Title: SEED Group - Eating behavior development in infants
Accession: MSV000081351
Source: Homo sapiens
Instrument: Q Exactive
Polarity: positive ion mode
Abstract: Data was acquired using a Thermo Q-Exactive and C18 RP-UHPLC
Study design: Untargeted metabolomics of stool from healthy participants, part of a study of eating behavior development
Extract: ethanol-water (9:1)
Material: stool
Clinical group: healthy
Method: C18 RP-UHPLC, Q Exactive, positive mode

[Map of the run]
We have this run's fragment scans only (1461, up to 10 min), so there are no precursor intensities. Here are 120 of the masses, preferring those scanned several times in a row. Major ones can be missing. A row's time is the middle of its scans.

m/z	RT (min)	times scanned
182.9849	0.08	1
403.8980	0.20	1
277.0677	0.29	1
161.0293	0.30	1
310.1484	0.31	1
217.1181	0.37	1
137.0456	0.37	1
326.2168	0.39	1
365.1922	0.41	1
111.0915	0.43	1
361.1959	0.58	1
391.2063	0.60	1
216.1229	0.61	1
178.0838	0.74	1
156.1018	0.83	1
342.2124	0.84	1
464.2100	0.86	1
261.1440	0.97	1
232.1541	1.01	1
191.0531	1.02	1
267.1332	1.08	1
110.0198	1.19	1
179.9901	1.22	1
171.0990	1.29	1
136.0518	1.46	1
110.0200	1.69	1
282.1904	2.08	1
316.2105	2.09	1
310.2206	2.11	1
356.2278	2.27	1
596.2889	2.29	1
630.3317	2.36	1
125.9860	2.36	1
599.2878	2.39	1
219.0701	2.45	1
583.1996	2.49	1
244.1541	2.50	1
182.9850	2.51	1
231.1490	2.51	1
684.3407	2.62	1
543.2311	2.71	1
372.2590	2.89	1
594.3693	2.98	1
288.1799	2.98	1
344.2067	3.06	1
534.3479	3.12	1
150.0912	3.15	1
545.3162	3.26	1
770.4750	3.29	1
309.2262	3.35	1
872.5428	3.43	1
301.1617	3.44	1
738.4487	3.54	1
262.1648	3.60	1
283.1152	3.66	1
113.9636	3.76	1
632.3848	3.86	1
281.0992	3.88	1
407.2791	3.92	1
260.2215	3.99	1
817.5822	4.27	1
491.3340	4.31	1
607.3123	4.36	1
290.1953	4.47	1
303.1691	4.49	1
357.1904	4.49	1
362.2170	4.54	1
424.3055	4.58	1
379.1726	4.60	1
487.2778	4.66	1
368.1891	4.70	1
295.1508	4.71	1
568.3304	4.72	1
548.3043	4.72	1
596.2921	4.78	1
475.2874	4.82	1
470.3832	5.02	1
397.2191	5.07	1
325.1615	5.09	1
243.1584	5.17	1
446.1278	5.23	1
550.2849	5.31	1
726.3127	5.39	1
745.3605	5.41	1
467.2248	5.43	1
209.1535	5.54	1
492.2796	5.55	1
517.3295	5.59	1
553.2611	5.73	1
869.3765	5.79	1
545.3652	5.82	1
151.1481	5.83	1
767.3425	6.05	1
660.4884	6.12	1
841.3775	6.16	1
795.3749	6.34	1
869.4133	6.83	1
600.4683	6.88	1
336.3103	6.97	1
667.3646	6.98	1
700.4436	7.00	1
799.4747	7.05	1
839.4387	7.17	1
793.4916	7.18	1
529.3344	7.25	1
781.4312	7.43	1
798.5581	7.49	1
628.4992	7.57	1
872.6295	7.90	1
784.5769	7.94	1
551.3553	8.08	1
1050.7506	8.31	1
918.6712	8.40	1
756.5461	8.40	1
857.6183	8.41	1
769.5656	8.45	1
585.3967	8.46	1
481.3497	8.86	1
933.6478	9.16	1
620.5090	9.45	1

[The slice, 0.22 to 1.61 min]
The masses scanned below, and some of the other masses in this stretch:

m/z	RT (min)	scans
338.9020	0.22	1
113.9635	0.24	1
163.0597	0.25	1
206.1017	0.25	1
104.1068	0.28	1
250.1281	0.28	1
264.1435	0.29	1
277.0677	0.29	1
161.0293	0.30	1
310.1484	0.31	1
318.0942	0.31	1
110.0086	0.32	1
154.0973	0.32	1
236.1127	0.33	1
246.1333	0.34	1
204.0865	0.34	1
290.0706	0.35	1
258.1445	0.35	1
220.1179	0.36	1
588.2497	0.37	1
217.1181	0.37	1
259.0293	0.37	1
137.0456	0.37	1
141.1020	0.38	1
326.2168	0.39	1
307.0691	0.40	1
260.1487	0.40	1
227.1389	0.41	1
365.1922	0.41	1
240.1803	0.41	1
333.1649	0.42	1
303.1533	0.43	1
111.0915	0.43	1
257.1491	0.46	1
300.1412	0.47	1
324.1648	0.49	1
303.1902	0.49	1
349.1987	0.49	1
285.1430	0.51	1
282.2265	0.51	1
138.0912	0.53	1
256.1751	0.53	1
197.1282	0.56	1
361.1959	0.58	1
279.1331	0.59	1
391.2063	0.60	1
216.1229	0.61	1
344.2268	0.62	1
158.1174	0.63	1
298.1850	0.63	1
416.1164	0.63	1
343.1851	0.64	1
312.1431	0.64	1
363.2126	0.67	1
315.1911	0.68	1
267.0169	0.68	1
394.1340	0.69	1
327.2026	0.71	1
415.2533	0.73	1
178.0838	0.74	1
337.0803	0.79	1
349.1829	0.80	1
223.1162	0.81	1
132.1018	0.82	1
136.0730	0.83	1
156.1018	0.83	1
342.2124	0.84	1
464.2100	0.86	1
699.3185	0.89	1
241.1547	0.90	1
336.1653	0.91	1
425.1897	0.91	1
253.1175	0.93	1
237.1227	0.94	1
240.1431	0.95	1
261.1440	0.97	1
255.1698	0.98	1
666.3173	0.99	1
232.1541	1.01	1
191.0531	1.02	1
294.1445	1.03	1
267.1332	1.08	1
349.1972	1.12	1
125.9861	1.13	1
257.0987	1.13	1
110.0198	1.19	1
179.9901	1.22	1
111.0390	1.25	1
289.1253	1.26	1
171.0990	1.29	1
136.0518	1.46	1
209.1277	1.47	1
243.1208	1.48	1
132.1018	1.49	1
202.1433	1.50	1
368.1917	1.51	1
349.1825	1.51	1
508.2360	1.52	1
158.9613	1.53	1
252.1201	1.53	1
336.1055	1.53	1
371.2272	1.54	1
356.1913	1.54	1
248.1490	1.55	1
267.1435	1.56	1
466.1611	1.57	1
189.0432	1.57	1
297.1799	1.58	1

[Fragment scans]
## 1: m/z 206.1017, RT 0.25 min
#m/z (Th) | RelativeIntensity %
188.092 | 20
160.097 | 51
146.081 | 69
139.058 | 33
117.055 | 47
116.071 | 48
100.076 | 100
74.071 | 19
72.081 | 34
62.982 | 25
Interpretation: Ion C8H16NO5+, likely [M+H]+ of C8H15NO5; structure open. Confidence 0.96. Class: Carboxylic acids and derivatives.
Annotated peaks:
- 188.092 C8H14NO4+ loss of H2O
- 160.097 C7H14NO3+ loss of CH2O2
- 146.081 C6H12NO3+ loss of C2H4O2
- 117.055 C5H9O3+ loss of C3H7NO2
- 116.071 C5H10NO2+ loss of C3H6O3
- 100.076 C5H10NO+
- 72.081 C4H10N+

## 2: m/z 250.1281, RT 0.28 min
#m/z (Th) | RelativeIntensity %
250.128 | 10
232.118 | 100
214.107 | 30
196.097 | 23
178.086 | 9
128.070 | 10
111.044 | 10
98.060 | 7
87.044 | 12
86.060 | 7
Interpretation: Level 3: related to the [M+H]+ ion of a known compound, O=CC(NCC(O)C(O)CO)C(O)C(O)C(O)CO, with -H2O2 (-34.0055 Da). Ion C10H20NO6+, neutral C10H19NO6. The link is tentative.
Annotated peaks:
- 250.128 C10H20NO6+ (precursor)
- 232.118 C10H18NO5+ loss of H2O
- 214.107 C10H16NO4+ loss of 2 H2O
- 196.097 C10H14NO3+ loss of 3 H2O
- 178.086 C10H12NO2+
- 128.070 C6H10NO2+
- 98.060 C5H8NO+
- 87.044 C4H7O2+
- 86.060 C4H8NO+

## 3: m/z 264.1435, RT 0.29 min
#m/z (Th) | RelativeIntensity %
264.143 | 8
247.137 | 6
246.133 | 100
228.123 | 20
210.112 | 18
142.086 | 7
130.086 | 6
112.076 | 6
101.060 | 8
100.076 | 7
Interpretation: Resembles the [M+H]+ spectrum of a known compound (CC(CO)NC(C=O)C(O)C(O)C(O)CO, m/z 238.1285); the precursor differs by +C2H2. That gives C11H21NO6 ([M+H]+). Suggests C2H2 more (two carbons and a double bond). The link is tentative.
Annotated peaks:
- 264.143 C11H22NO6+ (precursor)
- 246.133 C11H20NO5+ loss of H2O
- 228.123 C11H18NO4+ loss of 2 H2O
- 210.112 C11H16NO3+ loss of 3 H2O
- 142.086 C7H12NO2+
- 130.086 C6H12NO2+
- 112.076 C6H10NO+
- 100.076 C5H10NO+

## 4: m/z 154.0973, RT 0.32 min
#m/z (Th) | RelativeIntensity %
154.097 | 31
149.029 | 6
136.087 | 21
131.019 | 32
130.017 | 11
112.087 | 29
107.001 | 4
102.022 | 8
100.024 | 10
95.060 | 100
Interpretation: [M+H]+ of N-Acetylhistamine (C7H11N3O); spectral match. O=C(C)NCCc1c[nH]cn1. Belongs to Organic acids and derivatives / Carboxylic acids and derivatives.
Annotated peaks:
- 154.097 C7H12N3O+ (precursor)
- 136.087 C7H10N3+ loss of H2O
- 112.087 C5H10N3+ loss of C2H2O
- 95.060 C5H7N2+ from *CCc1c[nH]cn1

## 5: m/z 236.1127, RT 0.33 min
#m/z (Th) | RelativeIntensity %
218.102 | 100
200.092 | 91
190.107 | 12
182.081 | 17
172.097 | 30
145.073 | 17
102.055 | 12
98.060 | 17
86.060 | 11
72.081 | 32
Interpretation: Ion C9H18NO6+, likely [M+H]+ of C9H17NO6; structure open. Confidence 0.96.
Annotated peaks:
- 218.102 C9H16NO5+ loss of H2O
- 200.092 C9H14NO4+ loss of 2 H2O
- 190.107 C8H16NO4+ loss of CH2O2
- 182.081 C9H12NO3+ loss of 3 H2O
- 172.097 C8H14NO3+ loss of CH2O2 + H2O
- 102.055 C4H8NO2+
- 98.060 C5H8NO+
- 86.060 C4H8NO+
- 72.081 C4H10N+

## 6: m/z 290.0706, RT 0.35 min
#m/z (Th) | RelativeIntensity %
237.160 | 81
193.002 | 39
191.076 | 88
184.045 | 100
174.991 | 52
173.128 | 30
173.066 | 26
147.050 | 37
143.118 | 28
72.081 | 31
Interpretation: Small ions: 72.081 C4H10N+. No formula scored well. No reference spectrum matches.

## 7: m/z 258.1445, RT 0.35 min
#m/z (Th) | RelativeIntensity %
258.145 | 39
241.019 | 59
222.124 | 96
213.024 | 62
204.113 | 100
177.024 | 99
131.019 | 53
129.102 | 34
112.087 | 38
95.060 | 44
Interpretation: Ion formula probably C11H20N3O4+. Confidence 0.61.
Annotated peaks:
- 258.145 C11H20N3O4+ (precursor)
- 222.124 C11H16N3O2+ loss of 2 H2O
- 204.113 C11H14N3O+ loss of 3 H2O
- 129.102 C6H13N2O+
- 112.087 C5H10N3+
- 95.060 C5H7N2+
Structure candidates for C11H19N3O4 [M+H]+, most likely first:
- PyroGlu-Lys, NCCCCC(NC(=O)C1CCC(=O)N1)C(=O)O 15%
- other 85%

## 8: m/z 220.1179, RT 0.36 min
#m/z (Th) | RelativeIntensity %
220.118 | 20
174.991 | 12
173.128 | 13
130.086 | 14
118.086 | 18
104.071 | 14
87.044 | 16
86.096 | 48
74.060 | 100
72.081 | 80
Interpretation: Ion C9H18NO5+, likely [M+H]+ of C9H17NO5; structure open. Confidence 0.96. Class: Carboxylic acids and derivatives.
Annotated peaks:
- 220.118 C9H18NO5+ (precursor)
- 130.086 C6H12NO2+ loss of C3H6O3
- 118.086 C5H12NO2+
- 104.071 C4H10NO2+
- 87.044 C4H7O2+
- 86.096 C5H12N+
- 74.060 C3H8NO+
- 72.081 C4H10N+

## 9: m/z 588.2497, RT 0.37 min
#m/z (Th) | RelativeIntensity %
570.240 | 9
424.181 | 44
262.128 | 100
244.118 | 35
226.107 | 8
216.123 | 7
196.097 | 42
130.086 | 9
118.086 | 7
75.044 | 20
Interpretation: The ion is C23H42NO16+. Confidence 0.97.
Annotated peaks:
- 570.240 C23H40NO15+ loss of H2O
- 424.181 C17H30NO11+
- 262.128 C11H20NO6+
- 244.118 C11H18NO5+
- 226.107 C11H16NO4+
- 216.123 C10H18NO4+
- 196.097 C10H14NO3+
- 130.086 C6H12NO2+
- 118.086 C5H12NO2+
- 75.044 C3H7O2+

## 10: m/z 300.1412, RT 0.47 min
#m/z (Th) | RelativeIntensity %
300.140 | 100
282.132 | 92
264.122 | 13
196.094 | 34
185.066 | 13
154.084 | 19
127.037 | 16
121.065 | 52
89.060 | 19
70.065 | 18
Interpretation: The ion is C12H23NNaO6+. Another ion of the same compound would help confirm this. Confidence 0.95.
Annotated peaks:
- 300.140 C12H23NNaO6+ (precursor)
- 282.132 C12H21NNaO5+ loss of H2O
- 196.094 C8H15NNaO3+
- 154.084 C6H13NNaO2+
- 127.037 C4H8NaO3+
- 121.065 C8H9O+
- 89.060 C4H9O2+
- 70.065 C4H8N+

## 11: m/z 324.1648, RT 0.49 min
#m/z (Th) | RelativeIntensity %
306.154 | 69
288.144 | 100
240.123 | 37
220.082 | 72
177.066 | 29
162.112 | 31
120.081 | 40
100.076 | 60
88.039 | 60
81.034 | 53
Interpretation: Ion C13H26NO8+, likely [M+H]+ of C13H25NO8; structure open. Confidence 0.98.
Annotated peaks:
- 306.154 C13H24NO7+ loss of H2O
- 288.144 C13H22NO6+ loss of 2 H2O
- 240.123 C12H18NO4+
- 220.082 C8H14NO6+
- 162.112 C7H16NO3+
- 120.081 C8H10N+
- 100.076 C5H10NO+
- 88.039 C3H6NO2+
- 81.034 C5H5O+

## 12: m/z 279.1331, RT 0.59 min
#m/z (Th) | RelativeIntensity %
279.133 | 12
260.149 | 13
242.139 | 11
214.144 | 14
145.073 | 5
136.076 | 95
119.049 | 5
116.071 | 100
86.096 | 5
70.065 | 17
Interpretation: Tentative: tyrosyl-proline (C14H18N2O4, [M+H]+), c1cc(CC(N)C(=O)N2CCCC2C(=O)O)ccc1O, or a close isomer. (Carboxylic acids and derivatives).
Annotated peaks:
- 279.133 C14H19N2O4+ (precursor)
- 136.076 C8H10NO+
- 119.049 C8H7O+
- 116.071 C5H10NO2+
- 86.096 C5H12N+
- 70.065 C4H8N+

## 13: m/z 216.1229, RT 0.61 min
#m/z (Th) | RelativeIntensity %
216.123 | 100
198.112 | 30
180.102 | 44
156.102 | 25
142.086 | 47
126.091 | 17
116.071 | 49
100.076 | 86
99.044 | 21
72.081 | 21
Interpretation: Ion C10H18NO4+, likely [M+H]+ of C10H17NO4; structure open. Confidence 0.83.
Annotated peaks:
- 216.123 C10H18NO4+ (precursor)
- 198.112 C10H16NO3+ loss of H2O
- 180.102 C10H14NO2+ loss of 2 H2O
- 156.102 C8H14NO2+ loss of C2H4O2
- 142.086 C7H12NO2+ loss of C3H6O2
- 126.091 C7H12NO+ loss of C3H6O3
- 116.071 C5H10NO2+
- 100.076 C5H10NO+
- 99.044 C5H7O2+
- 72.081 C4H10N+

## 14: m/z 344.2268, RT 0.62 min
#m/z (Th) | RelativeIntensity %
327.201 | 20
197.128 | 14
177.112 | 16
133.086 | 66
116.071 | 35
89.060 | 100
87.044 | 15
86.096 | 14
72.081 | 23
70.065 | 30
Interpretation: The ion is C14H34NO8+. Confidence 1.00. Class: Organooxygen compounds.
Annotated peaks:
- 327.201 C14H31O8+ loss of NH3
- 177.112 C8H17O4+
- 89.060 C4H9O2+
- 87.044 C4H7O2+

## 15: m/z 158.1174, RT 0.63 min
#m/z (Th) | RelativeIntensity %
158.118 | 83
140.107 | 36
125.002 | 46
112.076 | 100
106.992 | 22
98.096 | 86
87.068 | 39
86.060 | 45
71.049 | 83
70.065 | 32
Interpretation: The ion is C8H16NO2+. Confidence 0.98.
Annotated peaks:
- 158.118 C8H16NO2+ (precursor)
- 140.107 C8H14NO+ loss of H2O
- 112.076 C6H10NO+ loss of C2H6O
- 98.096 C6H12N+ loss of C2H4O2
- 86.060 C4H8NO+ loss of C4H8O
- 71.049 C4H7O+ loss of C4H9NO
- 70.065 C4H8N+ loss of C4H8O2

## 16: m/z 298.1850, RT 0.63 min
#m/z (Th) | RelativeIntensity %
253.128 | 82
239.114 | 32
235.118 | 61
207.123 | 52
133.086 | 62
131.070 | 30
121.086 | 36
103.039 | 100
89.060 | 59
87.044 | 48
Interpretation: The ion is C12H28NO7+. Confidence 0.95.
Annotated peaks:
- 253.128 C10H21O7+ loss of C2H7N
- 235.118 C10H19O6+
- 207.123 C9H19O5+ loss of C3H9NO2
- 131.070 C6H11O3+
- 121.086 C5H13O3+
- 103.039 C4H7O3+
- 89.060 C4H9O2+
- 87.044 C4H7O2+

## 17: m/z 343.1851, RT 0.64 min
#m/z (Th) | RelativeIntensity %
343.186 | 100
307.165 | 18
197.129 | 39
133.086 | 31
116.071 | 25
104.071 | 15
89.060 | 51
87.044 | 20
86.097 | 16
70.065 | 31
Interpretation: Ion formula probably C16H27N2O6+. A better scan would help confirm this. Confidence 0.67.
Annotated peaks:
- 343.186 C16H27N2O6+ (precursor)
- 307.165 C16H23N2O4+ loss of 2 H2O
- 197.129 C10H17N2O2+
- 116.071 C5H10NO2+
- 104.071 C4H10NO2+
- 89.060 C4H9O2+
- 87.044 C4H7O2+
- 86.097 C5H12N+
- 70.065 C4H8N+

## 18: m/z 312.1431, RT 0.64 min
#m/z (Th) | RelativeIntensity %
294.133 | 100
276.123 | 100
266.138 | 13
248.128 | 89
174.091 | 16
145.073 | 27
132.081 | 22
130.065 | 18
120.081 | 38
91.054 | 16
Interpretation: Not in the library, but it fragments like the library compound (O=CC(NC(Cc1ccccc1)C(=O)O)C(O)C(O)C(O)CO) offset by -15.9949 = -O. Likely C15H21NO6, observed as [M+H]+. The link is tentative.
Annotated peaks:
- 294.133 C15H20NO5+ loss of H2O
- 276.123 C15H18NO4+ loss of 2 H2O
- 266.138 C14H20NO4+ loss of CH2O2
- 248.128 C14H18NO3+ loss of CH2O2 + H2O
- 174.091 C11H12NO+
- 132.081 C9H10N+
- 130.065 C9H8N+
- 120.081 C8H10N+
- 91.054 C7H7+

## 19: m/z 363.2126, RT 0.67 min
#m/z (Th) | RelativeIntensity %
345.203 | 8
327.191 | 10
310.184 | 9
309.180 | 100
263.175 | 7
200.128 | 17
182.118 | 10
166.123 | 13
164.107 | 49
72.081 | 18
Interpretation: Ion C16H31N2O7+, likely [M+H]+ of C16H30N2O7; structure open. Confidence 0.96.
Annotated peaks:
- 345.203 C16H29N2O6+ loss of H2O
- 327.191 C16H27N2O5+ loss of 2 H2O
- 309.180 C16H25N2O4+ loss of 3 H2O
- 263.175 C15H23N2O2+
- 200.128 C10H18NO3+
- 182.118 C10H16NO2+
- 166.123 C10H16NO+
- 164.107 C10H14NO+
- 72.081 C4H10N+
Structure candidates for C16H30N2O7 [M+H]+, most likely first:
- CC(C)C(NC(=O)C(NCC1(O)OCCC(O)C1O)C(C)C)C(=O)O (in silico) 11%
- CC(C)C(NC(=O)C(NCC(=O)C(O)C(O)C(C)O)C(C)C)C(=O)O (in silico) 3%
- other 86%

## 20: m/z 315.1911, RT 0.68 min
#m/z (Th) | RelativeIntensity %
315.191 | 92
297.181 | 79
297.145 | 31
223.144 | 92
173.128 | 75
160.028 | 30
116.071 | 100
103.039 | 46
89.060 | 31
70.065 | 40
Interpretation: Ion C15H27N2O5+, likely [M+H]+ of C15H26N2O5; structure open. Confidence 0.73.
Annotated peaks:
- 315.191 C15H27N2O5+ (precursor)
- 297.181 C15H25N2O4+ loss of H2O
- 223.144 C12H19N2O2+ loss of C3H8O3
- 173.128 C8H17N2O2+
- 116.071 C5H10NO2+
- 103.039 C4H7O3+
- 89.060 C4H9O2+
- 70.065 C4H8N+
Structure candidates for C15H26N2O5 [M+H]+, most likely first:
- CC(C)C(NC(=O)OC(C)(C)C)C(=O)N1CCCC1C(=O)O 38%
- CCC(C)C(NC(=O)CC(C)O)C(=O)N1CCCC1C(=O)O 3%
- other 59%

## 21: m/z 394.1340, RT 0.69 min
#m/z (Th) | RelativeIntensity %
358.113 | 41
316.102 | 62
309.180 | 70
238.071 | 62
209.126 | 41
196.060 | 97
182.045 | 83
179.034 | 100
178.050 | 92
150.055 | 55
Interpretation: The ion is C15H24NO11+. Confidence 0.99.
Annotated peaks:
- 358.113 C15H20NO9+ loss of 2 H2O
- 316.102 C13H18NO8+ loss of C2H6O3
- 196.060 C9H10NO4+
- 182.045 C8H8NO4+
- 179.034 C9H7O4+
- 178.050 C9H8NO3+
- 150.055 C8H8NO2+

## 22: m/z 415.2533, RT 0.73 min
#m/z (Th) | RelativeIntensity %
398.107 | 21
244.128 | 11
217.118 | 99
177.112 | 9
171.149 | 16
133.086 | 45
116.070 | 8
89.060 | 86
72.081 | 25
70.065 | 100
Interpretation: Ion C19H35N4O6+, likely [M+H]+ of C19H34N4O6; structure open. Confidence 0.95.
Annotated peaks:
- 244.128 C10H18N3O4+
- 217.118 C9H17N2O4+
- 177.112 C8H17O4+
- 171.149 C9H19N2O+
- 116.070 C5H10NO2+
- 89.060 C4H9O2+
- 72.081 C4H10N+
- 70.065 C4H8N+

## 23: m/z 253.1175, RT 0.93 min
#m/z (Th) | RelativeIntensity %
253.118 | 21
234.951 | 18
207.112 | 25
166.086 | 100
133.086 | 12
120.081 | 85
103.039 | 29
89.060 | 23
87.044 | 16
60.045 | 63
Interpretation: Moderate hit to Ser-phe, NC(CO)C(=O)NC(Cc1ccccc1)C(=O)O; C12H16N2O4 as [M+H]+. The formula is firmer than the structure. Compound class: Carboxylic acids and derivatives.
Annotated peaks:
- 253.118 C12H17N2O4+ (precursor)
- 207.112 C11H15N2O2+ loss of CH2O2
- 166.086 C9H12NO2+ loss of C3H5NO2
- 120.081 C8H10N+
- 60.045 C2H6NO+

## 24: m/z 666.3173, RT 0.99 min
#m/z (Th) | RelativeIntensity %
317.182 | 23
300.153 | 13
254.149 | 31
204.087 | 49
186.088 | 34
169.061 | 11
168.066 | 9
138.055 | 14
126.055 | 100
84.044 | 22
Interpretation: Small ions: 169.061 C7H9N2O3+, 168.066 C8H10NO3+, 138.055 C7H8NO2+, 126.055 C6H8NO2+, 84.044 C4H6NO+. Often a marker: 84.044 (glutamate or glutamine fragment); isomers are possible. No formula scored well. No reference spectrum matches.

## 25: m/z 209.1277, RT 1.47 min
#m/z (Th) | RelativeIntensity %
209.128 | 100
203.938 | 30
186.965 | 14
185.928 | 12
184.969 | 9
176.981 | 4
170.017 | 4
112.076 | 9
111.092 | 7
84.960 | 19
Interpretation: Ion formula probably C11H17N2O2+. A better scan would help confirm this.

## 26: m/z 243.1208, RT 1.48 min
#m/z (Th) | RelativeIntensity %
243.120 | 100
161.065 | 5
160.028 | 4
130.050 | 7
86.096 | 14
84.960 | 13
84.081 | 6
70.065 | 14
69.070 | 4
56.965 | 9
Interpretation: Small ions: 86.096 C5H12N+, 84.081 C5H10N+, 70.065 C4H8N+, 69.070 C5H9+. Often a marker: 86.096 (leucine or isoleucine immonium), 84.081 (lysine or pipecolate immonium), 70.065 (proline immonium); isomers are possible. No formula scored well. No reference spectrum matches.

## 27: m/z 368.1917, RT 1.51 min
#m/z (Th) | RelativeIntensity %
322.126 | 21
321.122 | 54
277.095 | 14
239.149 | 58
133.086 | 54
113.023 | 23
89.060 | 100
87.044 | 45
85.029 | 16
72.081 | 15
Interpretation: Losses from the precursor: C5H7NO3 to 239.149. Tentative formulas, best first: C15H30NO9+ 0.61. Under C15H30NO9+: assigned product ions: 239.149 C10H23O6+, 113.023 C5H5O3+, 89.060 C4H9O2+, 87.044 C4H7O2+, 85.029 C4H5O2+. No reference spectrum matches.

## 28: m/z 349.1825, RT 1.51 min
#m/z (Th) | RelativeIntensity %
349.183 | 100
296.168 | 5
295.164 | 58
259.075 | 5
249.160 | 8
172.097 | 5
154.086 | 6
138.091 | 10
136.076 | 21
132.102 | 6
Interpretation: The ion is C14H30NaO8+. A better scan would help confirm this.

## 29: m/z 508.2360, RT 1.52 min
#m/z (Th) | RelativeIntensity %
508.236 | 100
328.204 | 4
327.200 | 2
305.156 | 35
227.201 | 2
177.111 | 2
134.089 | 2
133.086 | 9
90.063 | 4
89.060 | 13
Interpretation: Ion C20H39NNaO12+, likely [M+Na]+ of C20H39NO12; structure open. Confidence 0.82.
Annotated peaks:
- 508.236 C20H39NNaO12+ (precursor)
- 327.200 C14H31O8+
- 305.156 C12H26NaO7+
- 227.201 C14H27O2+
- 89.060 C4H9O2+
Structure candidates for C20H39NO12 [M+Na]+, most likely first:
- CC(=O)NC1C(OCCOCCOCCOCCOCCOCCO)OC(CO)C(O)C1O (in silico) 21%
- other 79%

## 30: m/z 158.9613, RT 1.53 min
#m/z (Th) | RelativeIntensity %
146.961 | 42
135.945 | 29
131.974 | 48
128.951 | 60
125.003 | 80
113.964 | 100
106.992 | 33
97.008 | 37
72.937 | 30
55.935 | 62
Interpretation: Likely salt cluster ion. Confidence 0.80.

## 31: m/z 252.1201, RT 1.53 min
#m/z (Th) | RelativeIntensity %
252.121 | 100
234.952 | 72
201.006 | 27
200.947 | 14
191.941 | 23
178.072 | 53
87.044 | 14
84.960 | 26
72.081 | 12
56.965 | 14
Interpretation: The ion is C11H19NNaO4+. Another ion of the same compound would help confirm this. Some main peaks are unassigned, so the spectrum may be mixed.

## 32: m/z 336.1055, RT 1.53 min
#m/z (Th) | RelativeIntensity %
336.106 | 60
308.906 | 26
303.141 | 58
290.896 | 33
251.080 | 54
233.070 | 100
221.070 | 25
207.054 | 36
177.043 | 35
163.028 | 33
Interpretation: No formula scored well. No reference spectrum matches.

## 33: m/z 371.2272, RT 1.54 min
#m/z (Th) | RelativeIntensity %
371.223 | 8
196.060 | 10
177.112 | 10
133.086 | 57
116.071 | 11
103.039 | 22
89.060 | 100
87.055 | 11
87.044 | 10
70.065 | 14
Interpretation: Small ions: 116.071 C5H10NO2+, 103.039 C4H7O3+, 89.060 C4H9O2+, 87.055 C3H7N2O+, 87.044 C4H7O2+, 70.065 C4H8N+. Often a marker: 89.060 (polyethylene glycol unit); isomers are possible. No formula scored well. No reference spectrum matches.

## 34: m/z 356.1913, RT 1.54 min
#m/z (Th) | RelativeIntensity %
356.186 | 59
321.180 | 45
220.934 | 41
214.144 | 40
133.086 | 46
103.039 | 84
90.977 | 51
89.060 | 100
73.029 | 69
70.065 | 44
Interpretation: Small ions: 103.039 C4H7O3+, 89.060 C4H9O2+, 73.029 C3H5O2+, 70.065 C4H8N+. Often a marker: 89.060 (polyethylene glycol unit), 70.065 (proline immonium); isomers are possible. Tentative formulas, best first: C14H30NO9+ 0.26. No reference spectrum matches.

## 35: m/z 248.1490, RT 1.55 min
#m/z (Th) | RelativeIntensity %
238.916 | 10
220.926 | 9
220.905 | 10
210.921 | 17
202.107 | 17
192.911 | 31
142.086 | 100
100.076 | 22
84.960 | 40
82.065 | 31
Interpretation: Ion C11H22NO5+, likely [M+H]+ of C11H21NO5; structure open. A better scan would help confirm this. Confidence 0.92.
Annotated peaks:
- 202.107 C9H16NO4+ loss of C2H6O
- 142.086 C7H12NO2+
- 100.076 C5H10NO+
- 82.065 C5H8N+
Structure candidates for C11H21NO5 [M+H]+, most likely first:
- 5-[(2,4-dihydroxy-3,3-dimethylbutanoyl)amino]pentanoic acid, CC(C)(CO)C(O)C(=O)NCCCCC(=O)O (in silico) 12%
- CC(O)C(=O)CCNC(=O)C(O)C(C)(C)CO 3%
- other 85%

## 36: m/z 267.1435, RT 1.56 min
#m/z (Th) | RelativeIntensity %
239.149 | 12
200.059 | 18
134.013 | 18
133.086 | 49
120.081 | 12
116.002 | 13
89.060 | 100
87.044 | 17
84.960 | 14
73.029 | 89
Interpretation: Losses from the precursor: CO to 239.149. Small ions: 120.081 C8H10N+, 89.060 C4H9O2+, 87.044 C4H7O2+, 73.029 C3H5O2+. Often a marker: 89.060 (polyethylene glycol unit); isomers are possible. Tentative formulas, best first: C11H23O7+ 0.36. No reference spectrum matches.

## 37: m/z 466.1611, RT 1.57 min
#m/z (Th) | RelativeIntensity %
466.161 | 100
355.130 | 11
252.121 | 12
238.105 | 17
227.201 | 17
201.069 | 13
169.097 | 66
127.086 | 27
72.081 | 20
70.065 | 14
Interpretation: Small ions: 169.097 C8H13N2O2+, 127.086 C6H11N2O+, 72.081 C4H10N+, 70.065 C4H8N+. Often a marker: 70.065 (proline immonium); isomers are possible. Tentative formulas, best first: C25H28N3O2S2+ 0.29; C24H24N3O7+ 0.09. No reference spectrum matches.

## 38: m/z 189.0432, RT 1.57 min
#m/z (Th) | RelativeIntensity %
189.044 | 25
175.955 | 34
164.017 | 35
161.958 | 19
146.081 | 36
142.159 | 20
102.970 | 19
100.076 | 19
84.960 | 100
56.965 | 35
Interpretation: Reads as calcium adduct ion (CaC6H13O4+). Confidence 0.57.

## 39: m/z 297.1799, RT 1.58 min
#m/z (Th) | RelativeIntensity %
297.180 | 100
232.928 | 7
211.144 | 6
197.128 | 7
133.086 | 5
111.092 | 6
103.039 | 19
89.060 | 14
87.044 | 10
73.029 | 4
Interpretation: Small ions: 111.092 C6H11N2+, 103.039 C4H7O3+, 89.060 C4H9O2+, 87.044 C4H7O2+, 73.029 C3H5O2+. Often a marker: 89.060 (polyethylene glycol unit); isomers are possible. Tentative formulas, best first: C15H25N2O4+ 0.13. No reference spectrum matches.

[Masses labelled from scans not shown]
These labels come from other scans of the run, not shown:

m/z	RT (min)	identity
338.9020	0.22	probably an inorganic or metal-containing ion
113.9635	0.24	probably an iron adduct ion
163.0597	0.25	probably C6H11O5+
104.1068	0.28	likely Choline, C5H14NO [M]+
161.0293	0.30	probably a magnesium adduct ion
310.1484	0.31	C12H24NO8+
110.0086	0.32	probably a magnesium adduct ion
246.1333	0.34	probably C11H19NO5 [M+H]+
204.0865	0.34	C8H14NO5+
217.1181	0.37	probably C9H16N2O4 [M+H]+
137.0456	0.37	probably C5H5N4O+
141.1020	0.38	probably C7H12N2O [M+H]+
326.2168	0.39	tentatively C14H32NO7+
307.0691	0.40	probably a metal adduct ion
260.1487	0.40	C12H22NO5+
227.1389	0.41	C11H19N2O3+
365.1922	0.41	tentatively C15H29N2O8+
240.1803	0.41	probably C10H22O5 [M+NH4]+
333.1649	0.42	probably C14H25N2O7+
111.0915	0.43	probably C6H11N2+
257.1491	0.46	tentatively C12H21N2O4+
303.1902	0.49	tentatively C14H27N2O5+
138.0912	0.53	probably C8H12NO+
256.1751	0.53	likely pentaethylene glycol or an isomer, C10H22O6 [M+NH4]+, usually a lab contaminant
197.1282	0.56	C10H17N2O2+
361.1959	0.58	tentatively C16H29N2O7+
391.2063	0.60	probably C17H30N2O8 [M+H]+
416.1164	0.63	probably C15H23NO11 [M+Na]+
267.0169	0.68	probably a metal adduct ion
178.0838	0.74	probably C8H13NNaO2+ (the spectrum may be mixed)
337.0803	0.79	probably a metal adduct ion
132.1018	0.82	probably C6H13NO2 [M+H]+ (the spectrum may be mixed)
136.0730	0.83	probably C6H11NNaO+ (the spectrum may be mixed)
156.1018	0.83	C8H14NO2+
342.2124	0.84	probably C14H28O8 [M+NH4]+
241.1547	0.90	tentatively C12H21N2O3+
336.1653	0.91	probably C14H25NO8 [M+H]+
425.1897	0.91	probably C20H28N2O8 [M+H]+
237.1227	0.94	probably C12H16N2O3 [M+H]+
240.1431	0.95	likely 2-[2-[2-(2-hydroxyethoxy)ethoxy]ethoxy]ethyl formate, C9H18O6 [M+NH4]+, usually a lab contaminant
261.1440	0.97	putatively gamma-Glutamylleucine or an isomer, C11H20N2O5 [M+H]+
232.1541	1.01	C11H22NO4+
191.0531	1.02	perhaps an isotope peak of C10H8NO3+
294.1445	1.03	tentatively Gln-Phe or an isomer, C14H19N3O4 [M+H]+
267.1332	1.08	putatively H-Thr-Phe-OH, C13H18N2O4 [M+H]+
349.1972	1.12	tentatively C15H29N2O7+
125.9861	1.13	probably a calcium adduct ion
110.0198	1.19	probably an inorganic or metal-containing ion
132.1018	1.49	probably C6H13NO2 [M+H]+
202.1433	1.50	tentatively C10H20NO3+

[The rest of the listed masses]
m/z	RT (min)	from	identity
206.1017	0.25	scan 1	probably C8H15NO5 [M+H]+
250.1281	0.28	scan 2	probably C10H19NO6 [M+H]+
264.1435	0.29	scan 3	probably C11H21NO6 [M+H]+
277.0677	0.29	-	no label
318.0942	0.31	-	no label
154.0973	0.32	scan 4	putatively N-Acetylhistamine, C7H11N3O [M+H]+
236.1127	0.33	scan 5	probably C9H17NO6 [M+H]+
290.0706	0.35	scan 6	no label
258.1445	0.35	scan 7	tentatively C11H20N3O4+
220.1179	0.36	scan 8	probably C9H17NO5 [M+H]+
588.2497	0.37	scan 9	C23H42NO16+
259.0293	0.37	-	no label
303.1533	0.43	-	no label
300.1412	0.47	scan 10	probably C12H23NNaO6+
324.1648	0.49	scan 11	probably C13H25NO8 [M+H]+
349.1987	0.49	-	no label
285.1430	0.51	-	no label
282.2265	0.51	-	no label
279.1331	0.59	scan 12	tentatively tyrosyl-proline or an isomer, C14H18N2O4 [M+H]+
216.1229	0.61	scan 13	probably C10H17NO4 [M+H]+
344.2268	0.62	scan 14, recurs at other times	C14H34NO8+ (perhaps background, or a peak's tail)
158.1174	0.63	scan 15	C8H16NO2+
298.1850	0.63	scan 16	C12H28NO7+
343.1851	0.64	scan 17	tentatively C16H27N2O6+
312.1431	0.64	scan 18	probably C15H21NO6 [M+H]+
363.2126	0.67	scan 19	probably C16H30N2O7 [M+H]+
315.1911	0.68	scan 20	probably C15H26N2O5 [M+H]+
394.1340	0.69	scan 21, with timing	probably [M+H]+ of the molecule that gives 416.1164 (C15H23NO11)
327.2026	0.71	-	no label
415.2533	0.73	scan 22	probably C19H34N4O6 [M+H]+
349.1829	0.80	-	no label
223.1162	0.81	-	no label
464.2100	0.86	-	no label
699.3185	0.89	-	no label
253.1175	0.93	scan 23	tentatively Ser-phe or an isomer, C12H16N2O4 [M+H]+
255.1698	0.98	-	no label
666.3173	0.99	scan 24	no label
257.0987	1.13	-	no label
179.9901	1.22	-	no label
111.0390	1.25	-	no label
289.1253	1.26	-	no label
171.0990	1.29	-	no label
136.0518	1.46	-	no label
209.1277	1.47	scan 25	tentatively C11H17N2O2+
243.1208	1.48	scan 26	no label
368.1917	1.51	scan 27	no label
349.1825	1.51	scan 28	probably C14H30NaO8+
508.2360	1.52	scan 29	probably C20H39NO12 [M+Na]+
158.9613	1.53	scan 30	probably a salt cluster ion
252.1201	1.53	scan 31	probably C11H19NNaO4+ (the spectrum may be mixed)
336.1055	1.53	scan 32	no label
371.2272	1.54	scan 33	no label
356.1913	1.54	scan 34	no label
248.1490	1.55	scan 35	probably C11H21NO5 [M+H]+
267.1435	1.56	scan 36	no label
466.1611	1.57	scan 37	no label
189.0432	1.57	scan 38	probably a calcium adduct ion
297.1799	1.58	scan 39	no label

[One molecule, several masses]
- At 0.63 min, 2 masses probably come from one molecule, C15H23NO11: 416.1164 [M+Na]+ and 394.1340 [M+H]+.